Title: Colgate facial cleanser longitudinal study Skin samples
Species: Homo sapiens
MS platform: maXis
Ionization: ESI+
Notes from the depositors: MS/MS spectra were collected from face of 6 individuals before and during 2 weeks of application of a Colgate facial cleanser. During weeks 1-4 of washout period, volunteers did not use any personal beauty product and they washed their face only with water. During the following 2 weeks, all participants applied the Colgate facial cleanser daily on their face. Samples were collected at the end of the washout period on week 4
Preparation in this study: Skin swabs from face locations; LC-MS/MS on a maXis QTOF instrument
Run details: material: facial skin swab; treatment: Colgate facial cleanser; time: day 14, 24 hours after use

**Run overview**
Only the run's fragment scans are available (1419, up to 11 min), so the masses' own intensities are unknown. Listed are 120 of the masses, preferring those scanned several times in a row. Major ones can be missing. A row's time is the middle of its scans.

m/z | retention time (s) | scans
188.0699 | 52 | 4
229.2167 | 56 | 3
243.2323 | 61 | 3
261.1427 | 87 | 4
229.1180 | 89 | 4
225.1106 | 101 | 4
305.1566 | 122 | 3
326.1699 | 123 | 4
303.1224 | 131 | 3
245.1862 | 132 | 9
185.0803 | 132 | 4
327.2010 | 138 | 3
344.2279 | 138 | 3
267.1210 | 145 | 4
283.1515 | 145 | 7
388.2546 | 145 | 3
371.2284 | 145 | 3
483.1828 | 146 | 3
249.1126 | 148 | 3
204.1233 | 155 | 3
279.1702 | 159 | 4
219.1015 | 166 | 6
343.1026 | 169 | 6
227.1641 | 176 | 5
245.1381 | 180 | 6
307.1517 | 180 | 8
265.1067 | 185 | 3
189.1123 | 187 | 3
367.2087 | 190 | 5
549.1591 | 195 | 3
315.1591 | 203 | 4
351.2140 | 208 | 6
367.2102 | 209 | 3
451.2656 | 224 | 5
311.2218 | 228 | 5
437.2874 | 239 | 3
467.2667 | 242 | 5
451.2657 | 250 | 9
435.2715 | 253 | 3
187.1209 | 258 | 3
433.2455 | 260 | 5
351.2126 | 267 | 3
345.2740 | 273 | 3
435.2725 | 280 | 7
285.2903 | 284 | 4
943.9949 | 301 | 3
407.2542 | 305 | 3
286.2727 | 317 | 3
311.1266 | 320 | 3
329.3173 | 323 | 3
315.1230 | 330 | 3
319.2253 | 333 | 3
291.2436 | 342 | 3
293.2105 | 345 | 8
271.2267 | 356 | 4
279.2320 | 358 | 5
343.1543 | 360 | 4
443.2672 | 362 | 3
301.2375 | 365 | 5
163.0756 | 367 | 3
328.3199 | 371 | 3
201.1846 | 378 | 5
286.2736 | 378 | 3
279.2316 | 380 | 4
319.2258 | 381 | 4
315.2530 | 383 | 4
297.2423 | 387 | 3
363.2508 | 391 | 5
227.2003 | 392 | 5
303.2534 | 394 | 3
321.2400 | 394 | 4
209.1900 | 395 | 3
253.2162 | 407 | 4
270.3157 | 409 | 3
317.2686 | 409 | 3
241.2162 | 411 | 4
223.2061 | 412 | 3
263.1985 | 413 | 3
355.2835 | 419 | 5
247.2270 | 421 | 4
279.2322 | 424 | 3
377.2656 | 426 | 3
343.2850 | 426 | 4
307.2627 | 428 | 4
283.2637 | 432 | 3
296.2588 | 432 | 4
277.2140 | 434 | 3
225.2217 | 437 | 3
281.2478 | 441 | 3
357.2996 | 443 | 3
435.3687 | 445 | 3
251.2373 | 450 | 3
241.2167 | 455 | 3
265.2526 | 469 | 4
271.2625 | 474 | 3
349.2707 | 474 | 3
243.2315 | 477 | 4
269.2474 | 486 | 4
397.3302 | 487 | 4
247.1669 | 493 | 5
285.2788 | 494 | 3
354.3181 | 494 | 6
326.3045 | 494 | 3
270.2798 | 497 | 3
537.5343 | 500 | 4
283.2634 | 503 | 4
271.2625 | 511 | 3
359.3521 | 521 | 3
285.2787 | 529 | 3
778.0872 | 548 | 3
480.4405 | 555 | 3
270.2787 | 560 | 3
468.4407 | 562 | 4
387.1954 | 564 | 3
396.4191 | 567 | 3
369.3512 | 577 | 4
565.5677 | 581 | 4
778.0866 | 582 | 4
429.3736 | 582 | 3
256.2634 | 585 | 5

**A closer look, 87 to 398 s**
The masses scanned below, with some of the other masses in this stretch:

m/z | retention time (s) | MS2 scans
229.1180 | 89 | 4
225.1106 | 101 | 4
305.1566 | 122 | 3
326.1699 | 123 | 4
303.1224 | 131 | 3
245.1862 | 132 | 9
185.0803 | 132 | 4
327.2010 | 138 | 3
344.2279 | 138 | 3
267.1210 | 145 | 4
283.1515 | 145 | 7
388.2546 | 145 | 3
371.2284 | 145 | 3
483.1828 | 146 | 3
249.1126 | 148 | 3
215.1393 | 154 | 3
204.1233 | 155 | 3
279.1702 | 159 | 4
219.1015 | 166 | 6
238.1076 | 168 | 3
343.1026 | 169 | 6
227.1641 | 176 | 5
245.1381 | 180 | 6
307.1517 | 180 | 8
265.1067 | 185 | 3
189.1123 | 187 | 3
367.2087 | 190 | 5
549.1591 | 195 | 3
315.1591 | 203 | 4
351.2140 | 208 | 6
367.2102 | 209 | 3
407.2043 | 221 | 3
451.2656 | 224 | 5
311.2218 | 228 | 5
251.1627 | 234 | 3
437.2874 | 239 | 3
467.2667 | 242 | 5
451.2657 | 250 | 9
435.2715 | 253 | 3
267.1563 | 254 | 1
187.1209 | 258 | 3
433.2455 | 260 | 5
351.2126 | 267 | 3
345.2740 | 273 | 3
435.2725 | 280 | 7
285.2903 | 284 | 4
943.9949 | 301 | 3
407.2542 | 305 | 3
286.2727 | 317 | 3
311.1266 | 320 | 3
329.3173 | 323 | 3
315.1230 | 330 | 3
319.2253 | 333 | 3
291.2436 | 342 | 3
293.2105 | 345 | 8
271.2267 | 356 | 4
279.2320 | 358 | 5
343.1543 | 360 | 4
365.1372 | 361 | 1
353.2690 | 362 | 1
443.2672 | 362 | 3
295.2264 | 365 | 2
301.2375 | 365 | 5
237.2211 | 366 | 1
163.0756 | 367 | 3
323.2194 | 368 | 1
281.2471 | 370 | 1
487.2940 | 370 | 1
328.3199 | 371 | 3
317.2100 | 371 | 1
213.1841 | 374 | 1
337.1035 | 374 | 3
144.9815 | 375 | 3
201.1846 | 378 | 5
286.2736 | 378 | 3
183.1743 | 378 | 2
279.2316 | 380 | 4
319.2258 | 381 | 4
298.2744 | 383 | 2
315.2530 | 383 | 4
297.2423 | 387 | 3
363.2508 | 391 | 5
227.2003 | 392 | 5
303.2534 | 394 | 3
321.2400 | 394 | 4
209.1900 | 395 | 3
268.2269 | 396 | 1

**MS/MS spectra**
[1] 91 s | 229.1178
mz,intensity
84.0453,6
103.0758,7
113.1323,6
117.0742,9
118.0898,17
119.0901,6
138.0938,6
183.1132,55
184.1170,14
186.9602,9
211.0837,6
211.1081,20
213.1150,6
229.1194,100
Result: C10H17N2O4+; most likely C10H16N2O4 as [M+H]+. No structure assigned. Estimated probability 0.94.
Ranked candidates for C10H16N2O4 [M+H]+:
0.39 Pyroglutamylvaline, CC(C)C(NC(=O)C1CCC(=O)N1)C(=O)O
0.61 other
Peaks:
229.1194: C10H17N2O4+ precursor
211.1081: C10H15N2O3+ (loss of H2O)
183.1132: C9H15N2O2+ (loss of CH2O2)
113.1323: C8H17+ (loss of C2N2O4)
103.0758: C5H11O2+ (loss of C5H6N2O2)
84.0453: C4H6NO+ (loss of C6H11NO3)

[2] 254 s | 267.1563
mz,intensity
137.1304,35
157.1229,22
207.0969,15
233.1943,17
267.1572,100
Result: The ion is C13H24NaO4+. Estimated probability 0.93.
Peaks:
267.1572: C13H24NaO4+ precursor
157.1229: C9H17O2+ (loss of C4H7NaO2)

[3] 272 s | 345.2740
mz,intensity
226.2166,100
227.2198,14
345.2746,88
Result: The ion is C18H37N2O4+. Estimated probability 0.93.
Ranked candidates for C18H36N2O4 [M+H]+:
0.15 CCCCCCCCCCCC(=O)NCCN(CCO)CC(=O)O
0.85 other
Peaks:
345.2746: C18H37N2O4+ precursor
226.2166: C14H28NO+ (loss of C4H9NO3)

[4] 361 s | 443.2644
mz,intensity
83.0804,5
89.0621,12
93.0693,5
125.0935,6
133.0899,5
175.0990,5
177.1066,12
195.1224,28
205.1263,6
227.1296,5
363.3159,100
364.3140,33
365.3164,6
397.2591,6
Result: Best ion formula, uncertain: C20H43O8S+. This scan alone may not settle the call. Some main peaks are unassigned, so the spectrum may be mixed.

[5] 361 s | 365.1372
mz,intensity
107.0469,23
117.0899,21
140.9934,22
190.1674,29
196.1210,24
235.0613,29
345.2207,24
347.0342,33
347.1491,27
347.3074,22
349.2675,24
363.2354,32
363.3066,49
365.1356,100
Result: The ion is C20H22NaO5+. Another ion of the same compound would help confirm this.

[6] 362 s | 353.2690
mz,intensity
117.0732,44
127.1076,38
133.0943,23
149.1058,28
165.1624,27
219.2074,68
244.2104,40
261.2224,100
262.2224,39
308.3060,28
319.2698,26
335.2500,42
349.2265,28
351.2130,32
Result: The ion is C21H37O4+. This scan alone may not settle the call. Some main peaks are unassigned, so the spectrum may be mixed.

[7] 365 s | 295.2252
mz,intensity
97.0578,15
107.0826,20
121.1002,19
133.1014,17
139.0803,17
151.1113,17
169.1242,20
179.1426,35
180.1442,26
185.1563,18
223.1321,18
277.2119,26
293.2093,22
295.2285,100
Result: C18H31O3+; most likely C18H30O3 as [M+H]+. No structure assigned.

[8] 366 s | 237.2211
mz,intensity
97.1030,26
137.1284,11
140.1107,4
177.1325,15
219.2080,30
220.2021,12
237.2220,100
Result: C16H29O+; most likely C16H28O as [M+H]+. No structure assigned.

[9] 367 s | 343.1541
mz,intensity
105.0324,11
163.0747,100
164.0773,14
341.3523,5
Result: Likely Di(propylene glycol) dibenzoate, CC(COCC(C)OC(=O)c1ccccc1)OC(=O)c1ccccc1 or a close isomer (C20H22O5, [M+H]+). This scan alone may not settle the call. Estimated probability 0.70.
Ranked candidates for C20H22O5 [M+H]+:
0.47 Di(propylene glycol) dibenzoate, CC(COCC(C)OC(=O)c1ccccc1)OC(=O)c1ccccc1
0.07 2-(2-benzoyloxypropoxy)propyl benzoate, CC(COC(=O)c1ccccc1)OCC(C)OC(=O)c1ccccc1
0.05 3-(3-benzoyloxypropoxy)propyl benzoate, O=C(OCCCOCCCOC(=O)c1ccccc1)c1ccccc1
0.41 other
Peaks:
163.0747: C10H11O2+ (loss of C10H12O3)
105.0324: C7H5O+

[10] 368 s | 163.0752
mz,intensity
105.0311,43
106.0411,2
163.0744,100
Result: Best ion formula, uncertain: C10H11O2+. This scan alone may not settle the call.

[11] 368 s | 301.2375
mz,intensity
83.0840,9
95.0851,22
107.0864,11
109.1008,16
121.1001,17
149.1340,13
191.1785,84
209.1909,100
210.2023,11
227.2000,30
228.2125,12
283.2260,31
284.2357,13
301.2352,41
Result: The ion is C17H33O4+. Estimated probability 1.00.
Peaks:
301.2352: C17H33O4+ precursor
283.2260: C17H31O3+ (loss of H2O)
227.2000: C14H27O2+ (loss of C3H6O2)
209.1909: C14H25O+ (loss of C3H8O3)
191.1785: C14H23+
121.1001: C9H13+
109.1008: C8H13+ (loss of C9H20O4)
107.0864: C8H11+
95.0851: C7H11+

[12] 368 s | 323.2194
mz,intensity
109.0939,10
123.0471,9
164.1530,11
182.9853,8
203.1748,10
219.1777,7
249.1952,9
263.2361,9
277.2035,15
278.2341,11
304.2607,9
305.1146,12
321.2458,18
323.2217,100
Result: Best ion formula, uncertain: C19H31O4+. This scan alone may not settle the call.

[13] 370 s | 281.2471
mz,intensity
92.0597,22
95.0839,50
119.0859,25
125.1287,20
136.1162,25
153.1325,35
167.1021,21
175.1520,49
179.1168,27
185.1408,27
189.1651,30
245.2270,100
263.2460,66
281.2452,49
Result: C18H33O2+; most likely C18H32O2 as [M+H]+. No structure assigned. Some main peaks are unassigned, so the spectrum may be mixed.

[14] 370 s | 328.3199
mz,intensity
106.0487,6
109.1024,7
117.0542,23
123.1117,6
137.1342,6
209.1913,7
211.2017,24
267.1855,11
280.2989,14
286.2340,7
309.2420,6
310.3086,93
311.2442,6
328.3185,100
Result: C20H42NO2+; most likely C20H41NO2 as [M+H]+. No structure assigned. Estimated probability 0.74.
Ranked candidates for C20H41NO2 [M+H]+:
0.12 N,N-Dimethylsphingosine, CCCCCCCCCCCCCC=CC(O)C(CO)N(C)C
0.05 6-(tetradecylamino)hexanoic acid, CCCCCCCCCCCCCCNCCCCCC(=O)O
0.04 2-aminoicosanoic acid, CCCCCCCCCCCCCCCCCCC(N)C(=O)O
0.79 other
Peaks:
328.3185: C20H42NO2+ precursor
310.3086: C20H40NO+ (loss of H2O)
280.2989: C19H38N+ (loss of CH4O2)

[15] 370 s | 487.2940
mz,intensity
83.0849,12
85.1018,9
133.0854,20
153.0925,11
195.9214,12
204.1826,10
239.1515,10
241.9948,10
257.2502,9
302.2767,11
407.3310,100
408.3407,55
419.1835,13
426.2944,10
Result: Best ion formula, uncertain: C30H44ClO3+. This scan alone may not settle the call. Estimated probability 0.82.
Peaks:
407.3310: C29H43O+ (loss of CHClO2)
85.1018: C6H13+
83.0849: C6H11+

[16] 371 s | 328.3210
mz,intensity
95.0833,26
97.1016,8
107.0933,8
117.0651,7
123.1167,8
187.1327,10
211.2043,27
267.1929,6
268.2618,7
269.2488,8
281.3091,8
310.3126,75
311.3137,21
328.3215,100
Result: The ion is C20H42NO2+.

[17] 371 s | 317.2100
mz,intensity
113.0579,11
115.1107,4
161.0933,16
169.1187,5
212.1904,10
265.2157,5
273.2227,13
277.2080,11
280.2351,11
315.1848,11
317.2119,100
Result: Best ion formula, uncertain: C20H29O3+. This scan alone may not settle the call.

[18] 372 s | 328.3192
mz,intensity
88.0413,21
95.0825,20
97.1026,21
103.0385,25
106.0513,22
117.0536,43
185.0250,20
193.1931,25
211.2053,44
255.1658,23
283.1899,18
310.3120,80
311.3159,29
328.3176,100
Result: The ion is C20H42NO2+. Some main peaks are unassigned, so the spectrum may be mixed.

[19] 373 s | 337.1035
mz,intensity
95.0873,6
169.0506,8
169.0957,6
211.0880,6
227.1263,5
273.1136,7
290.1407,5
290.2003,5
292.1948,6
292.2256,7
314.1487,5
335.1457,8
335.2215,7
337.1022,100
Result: The ion is C18H18NaO5+. Another ion of the same compound would help confirm this.

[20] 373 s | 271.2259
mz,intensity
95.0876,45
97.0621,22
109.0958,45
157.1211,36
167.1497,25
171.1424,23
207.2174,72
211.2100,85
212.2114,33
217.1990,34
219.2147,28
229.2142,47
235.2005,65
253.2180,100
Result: The ion is C16H31O3+. Some main peaks are unassigned, so the spectrum may be mixed.

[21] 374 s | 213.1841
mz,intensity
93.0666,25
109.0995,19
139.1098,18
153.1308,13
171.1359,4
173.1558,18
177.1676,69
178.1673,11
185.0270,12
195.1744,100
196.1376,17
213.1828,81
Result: The ion is C13H25O2+. This scan alone may not settle the call.

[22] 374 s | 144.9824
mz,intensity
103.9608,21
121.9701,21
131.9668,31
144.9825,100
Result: Best ion formula, uncertain: C5H2N2NaS+. This scan alone may not settle the call.

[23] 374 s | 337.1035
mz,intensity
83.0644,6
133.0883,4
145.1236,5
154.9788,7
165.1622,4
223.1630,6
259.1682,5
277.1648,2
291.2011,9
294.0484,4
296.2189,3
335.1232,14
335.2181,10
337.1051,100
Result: Best ion formula, uncertain: C18H18NaO5+. Another ion of the same compound would help confirm this.

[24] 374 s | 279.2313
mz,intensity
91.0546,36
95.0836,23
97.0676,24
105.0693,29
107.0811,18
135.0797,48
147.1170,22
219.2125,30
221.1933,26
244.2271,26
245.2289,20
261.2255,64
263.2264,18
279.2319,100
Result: C18H31O2+; most likely C18H30O2 as [M+H]+. No structure assigned.

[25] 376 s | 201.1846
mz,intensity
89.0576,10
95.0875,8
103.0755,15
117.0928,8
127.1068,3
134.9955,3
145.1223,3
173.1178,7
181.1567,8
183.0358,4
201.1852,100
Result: The ion is C12H25O2+. This scan alone may not settle the call.

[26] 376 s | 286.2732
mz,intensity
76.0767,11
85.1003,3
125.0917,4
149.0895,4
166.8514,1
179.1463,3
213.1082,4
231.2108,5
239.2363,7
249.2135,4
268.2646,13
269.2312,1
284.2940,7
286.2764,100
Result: Formula candidates: C17H36NO2+ 0.88. If right, neutral C17H35NO2, [M+H]+. If C17H36NO2+: fragment formulas: 268.2646 C17H34NO+, 239.2363 C16H31O+, 85.1003 C6H13+, 76.0767 C3H10NO+.

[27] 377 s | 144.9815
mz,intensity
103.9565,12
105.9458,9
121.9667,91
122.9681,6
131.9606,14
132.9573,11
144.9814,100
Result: Reads as inorganic or metal-containing ion. Estimated probability 0.80.

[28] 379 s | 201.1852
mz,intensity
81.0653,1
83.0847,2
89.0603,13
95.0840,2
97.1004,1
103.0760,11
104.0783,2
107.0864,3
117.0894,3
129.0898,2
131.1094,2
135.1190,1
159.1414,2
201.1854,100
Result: Likely Dodecanoic acid, CCCCCCCCCCCC(=O)O or a close isomer (C12H24O2, [M+H]+). Estimated probability 0.73. Likely class: Fatty Acyls.
Peaks:
201.1854: C12H25O2+ precursor
129.0898: C7H13O2+ (loss of C5H12)
107.0864: C8H11+
103.0760: C5H11O2+ (loss of C7H14)
97.1004: C7H13+ (loss of C5H12O2)
95.0840: C7H11+
83.0847: C6H11+ (loss of C6H14O2)

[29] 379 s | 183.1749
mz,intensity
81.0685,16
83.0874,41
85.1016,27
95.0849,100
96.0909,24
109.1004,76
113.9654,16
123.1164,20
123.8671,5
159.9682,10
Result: Tentatively Dodecanoic acid, CCCCCCCCCCCC(=O)O or a related isomer (C12H24O2, [M+H-H2O]+). Estimated probability 0.62.
Peaks:
123.1164: C9H15+ (loss of C3H8O)
109.1004: C8H13+ (loss of C4H10O)
95.0849: C7H11+ (loss of C5H12O)
85.1016: C6H13+ (loss of C6H10O)
81.0685: C6H9+ (loss of C6H14O)

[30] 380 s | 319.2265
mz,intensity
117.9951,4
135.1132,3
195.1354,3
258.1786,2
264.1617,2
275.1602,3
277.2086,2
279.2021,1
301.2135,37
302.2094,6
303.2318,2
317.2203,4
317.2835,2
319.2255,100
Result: C20H31O3+; most likely C20H30O3 as [M+H]+. No structure assigned. Estimated probability 0.73. Likely class: Prenol lipids.
Peaks:
319.2255: C20H31O3+ precursor
301.2135: C20H29O2+ (loss of H2O)

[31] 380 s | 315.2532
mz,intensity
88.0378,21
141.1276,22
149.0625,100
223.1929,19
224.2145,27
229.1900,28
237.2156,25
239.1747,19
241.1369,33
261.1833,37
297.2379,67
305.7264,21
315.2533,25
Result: The ion is C18H35O4+. This scan alone may not settle the call. Some main peaks are unassigned, so the spectrum may be mixed.

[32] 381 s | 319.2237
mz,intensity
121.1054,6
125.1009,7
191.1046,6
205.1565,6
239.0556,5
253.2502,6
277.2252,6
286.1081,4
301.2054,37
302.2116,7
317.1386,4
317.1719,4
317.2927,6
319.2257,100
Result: The ion is C18H32NaO3+. Another ion of the same compound would help confirm this.

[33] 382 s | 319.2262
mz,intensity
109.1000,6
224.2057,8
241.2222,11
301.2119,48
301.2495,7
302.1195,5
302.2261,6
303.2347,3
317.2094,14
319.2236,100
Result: Best ion formula, uncertain: C20H31O3+. This scan alone may not settle the call.

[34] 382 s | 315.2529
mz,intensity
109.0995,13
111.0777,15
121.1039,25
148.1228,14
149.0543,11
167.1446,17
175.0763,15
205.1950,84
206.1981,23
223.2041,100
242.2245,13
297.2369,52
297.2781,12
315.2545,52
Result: The ion is C18H35O4+. This scan alone may not settle the call.

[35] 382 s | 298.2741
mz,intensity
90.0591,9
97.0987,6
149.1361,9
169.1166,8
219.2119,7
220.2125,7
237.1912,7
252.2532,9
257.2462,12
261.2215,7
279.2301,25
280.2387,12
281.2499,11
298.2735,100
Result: The ion is C18H36NO2+.

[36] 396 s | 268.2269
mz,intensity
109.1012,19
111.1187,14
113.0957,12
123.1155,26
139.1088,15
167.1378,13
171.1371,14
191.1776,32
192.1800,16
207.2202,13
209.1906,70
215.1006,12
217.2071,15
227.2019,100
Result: The ion is C16H30NO2+. Estimated probability 0.92.
Peaks:
227.2019: C14H27O2+ (loss of C2H3N)
209.1906: C14H25O+ (loss of C2H5NO)
191.1776: C14H23+ (loss of C2H7NO2)
171.1371: C10H19O2+ (loss of C6H11N)
123.1155: C9H15+ (loss of C7H15NO2)
113.0957: C7H13O+ (loss of C9H17NO)
109.1012: C8H13+ (loss of C8H17NO2)

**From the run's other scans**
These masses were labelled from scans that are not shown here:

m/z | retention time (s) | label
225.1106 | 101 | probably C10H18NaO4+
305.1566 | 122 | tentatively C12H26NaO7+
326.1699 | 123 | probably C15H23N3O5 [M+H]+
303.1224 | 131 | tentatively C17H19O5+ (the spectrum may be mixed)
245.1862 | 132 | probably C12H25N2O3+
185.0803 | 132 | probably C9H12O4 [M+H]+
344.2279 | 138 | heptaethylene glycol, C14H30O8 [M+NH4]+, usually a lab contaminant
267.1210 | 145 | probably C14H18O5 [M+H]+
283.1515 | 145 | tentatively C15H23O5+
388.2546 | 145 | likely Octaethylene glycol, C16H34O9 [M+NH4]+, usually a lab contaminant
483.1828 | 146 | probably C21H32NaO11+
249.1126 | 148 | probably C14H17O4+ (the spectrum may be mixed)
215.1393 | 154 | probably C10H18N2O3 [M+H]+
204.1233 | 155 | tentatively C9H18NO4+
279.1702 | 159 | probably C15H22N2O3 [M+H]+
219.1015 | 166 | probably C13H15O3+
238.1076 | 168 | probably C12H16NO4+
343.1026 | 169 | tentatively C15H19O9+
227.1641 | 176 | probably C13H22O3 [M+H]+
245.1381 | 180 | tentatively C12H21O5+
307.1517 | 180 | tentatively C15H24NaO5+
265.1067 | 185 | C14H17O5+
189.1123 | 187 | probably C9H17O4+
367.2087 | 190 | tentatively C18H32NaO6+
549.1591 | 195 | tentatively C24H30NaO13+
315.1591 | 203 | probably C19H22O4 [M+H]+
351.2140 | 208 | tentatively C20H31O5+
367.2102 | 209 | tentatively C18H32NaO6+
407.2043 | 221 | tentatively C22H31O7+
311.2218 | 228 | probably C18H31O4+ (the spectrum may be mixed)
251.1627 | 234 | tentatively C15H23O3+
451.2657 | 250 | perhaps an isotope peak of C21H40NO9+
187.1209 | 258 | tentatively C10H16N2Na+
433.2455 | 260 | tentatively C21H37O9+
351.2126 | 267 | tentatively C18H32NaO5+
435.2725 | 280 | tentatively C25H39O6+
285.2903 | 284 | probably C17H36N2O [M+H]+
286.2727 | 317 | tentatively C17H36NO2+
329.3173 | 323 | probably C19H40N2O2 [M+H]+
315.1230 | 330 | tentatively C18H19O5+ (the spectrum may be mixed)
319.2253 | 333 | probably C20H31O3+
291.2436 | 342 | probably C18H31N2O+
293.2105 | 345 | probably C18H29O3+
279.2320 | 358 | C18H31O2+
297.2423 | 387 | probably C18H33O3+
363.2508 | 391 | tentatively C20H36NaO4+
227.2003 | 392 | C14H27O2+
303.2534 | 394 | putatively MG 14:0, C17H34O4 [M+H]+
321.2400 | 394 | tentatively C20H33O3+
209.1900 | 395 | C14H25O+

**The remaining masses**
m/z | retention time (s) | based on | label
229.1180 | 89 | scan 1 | probably C10H16N2O4 [M+H]+
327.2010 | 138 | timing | probably [M+H]+ of the molecule that gives 344.2279 (heptaethylene glycol), usually a lab contaminant
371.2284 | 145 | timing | probably [M+H]+ of the molecule that gives 388.2546 (likely Octaethylene glycol), usually a lab contaminant
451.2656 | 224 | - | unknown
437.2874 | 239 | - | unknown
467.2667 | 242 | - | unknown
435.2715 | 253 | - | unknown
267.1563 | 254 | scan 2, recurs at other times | C13H24NaO4+ (perhaps background, or a peak's tail)
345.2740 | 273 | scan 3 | C18H37N2O4+
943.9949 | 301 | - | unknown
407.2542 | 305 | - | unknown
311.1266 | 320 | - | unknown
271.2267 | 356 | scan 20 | probably C16H31O3+ (the spectrum may be mixed)
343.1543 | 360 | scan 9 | likely Di(propylene glycol) dibenzoate or an isomer, C20H22O5 [M+H]+, usually a lab contaminant
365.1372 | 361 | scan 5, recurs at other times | probably C20H22NaO5+ (perhaps background, or a peak's tail)
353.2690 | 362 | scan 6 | probably C21H37O4+ (the spectrum may be mixed)
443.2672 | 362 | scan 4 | tentatively C20H43O8S+ (the spectrum may be mixed)
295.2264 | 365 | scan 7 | probably C18H30O3 [M+H]+
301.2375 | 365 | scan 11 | C17H33O4+
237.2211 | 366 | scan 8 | probably C16H28O [M+H]+
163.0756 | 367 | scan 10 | tentatively C10H11O2+
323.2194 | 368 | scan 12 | tentatively C19H31O4+
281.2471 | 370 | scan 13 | probably C18H32O2 [M+H]+ (the spectrum may be mixed)
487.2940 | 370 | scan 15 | tentatively C30H44ClO3+
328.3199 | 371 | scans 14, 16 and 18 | probably C20H41NO2 [M+H]+
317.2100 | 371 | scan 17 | tentatively C20H29O3+
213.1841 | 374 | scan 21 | probably C13H25O2+
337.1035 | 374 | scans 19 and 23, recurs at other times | probably C18H18NaO5+ (perhaps background, or a peak's tail)
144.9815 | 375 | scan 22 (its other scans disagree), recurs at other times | tentatively C5H2N2NaS+ (perhaps background, or a peak's tail)
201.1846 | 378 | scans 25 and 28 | likely Dodecanoic acid or an isomer, C12H24O2 [M+H]+
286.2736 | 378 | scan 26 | unknown
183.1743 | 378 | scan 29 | tentatively Dodecanoic acid or an isomer, C12H24O2 [M+H-H2O]+
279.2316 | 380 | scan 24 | probably C18H30O2 [M+H]+
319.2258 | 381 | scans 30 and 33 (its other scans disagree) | probably C20H30O3 [M+H]+
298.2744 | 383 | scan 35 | probably C18H36NO2+
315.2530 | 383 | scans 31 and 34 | probably C18H35O4+ (the spectrum may be mixed)
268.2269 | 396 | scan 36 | C16H30NO2+

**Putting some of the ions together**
- At 138 s, 2 masses probably come from one molecule, heptaethylene glycol (C14H30O8), usually a lab contaminant: 344.2279 [M+NH4]+ and 327.2010 [M+H]+.
- At 145 s, 2 masses probably come from one molecule, likely Octaethylene glycol (C16H34O9), usually a lab contaminant: 388.2546 [M+NH4]+ and 371.2284 [M+H]+.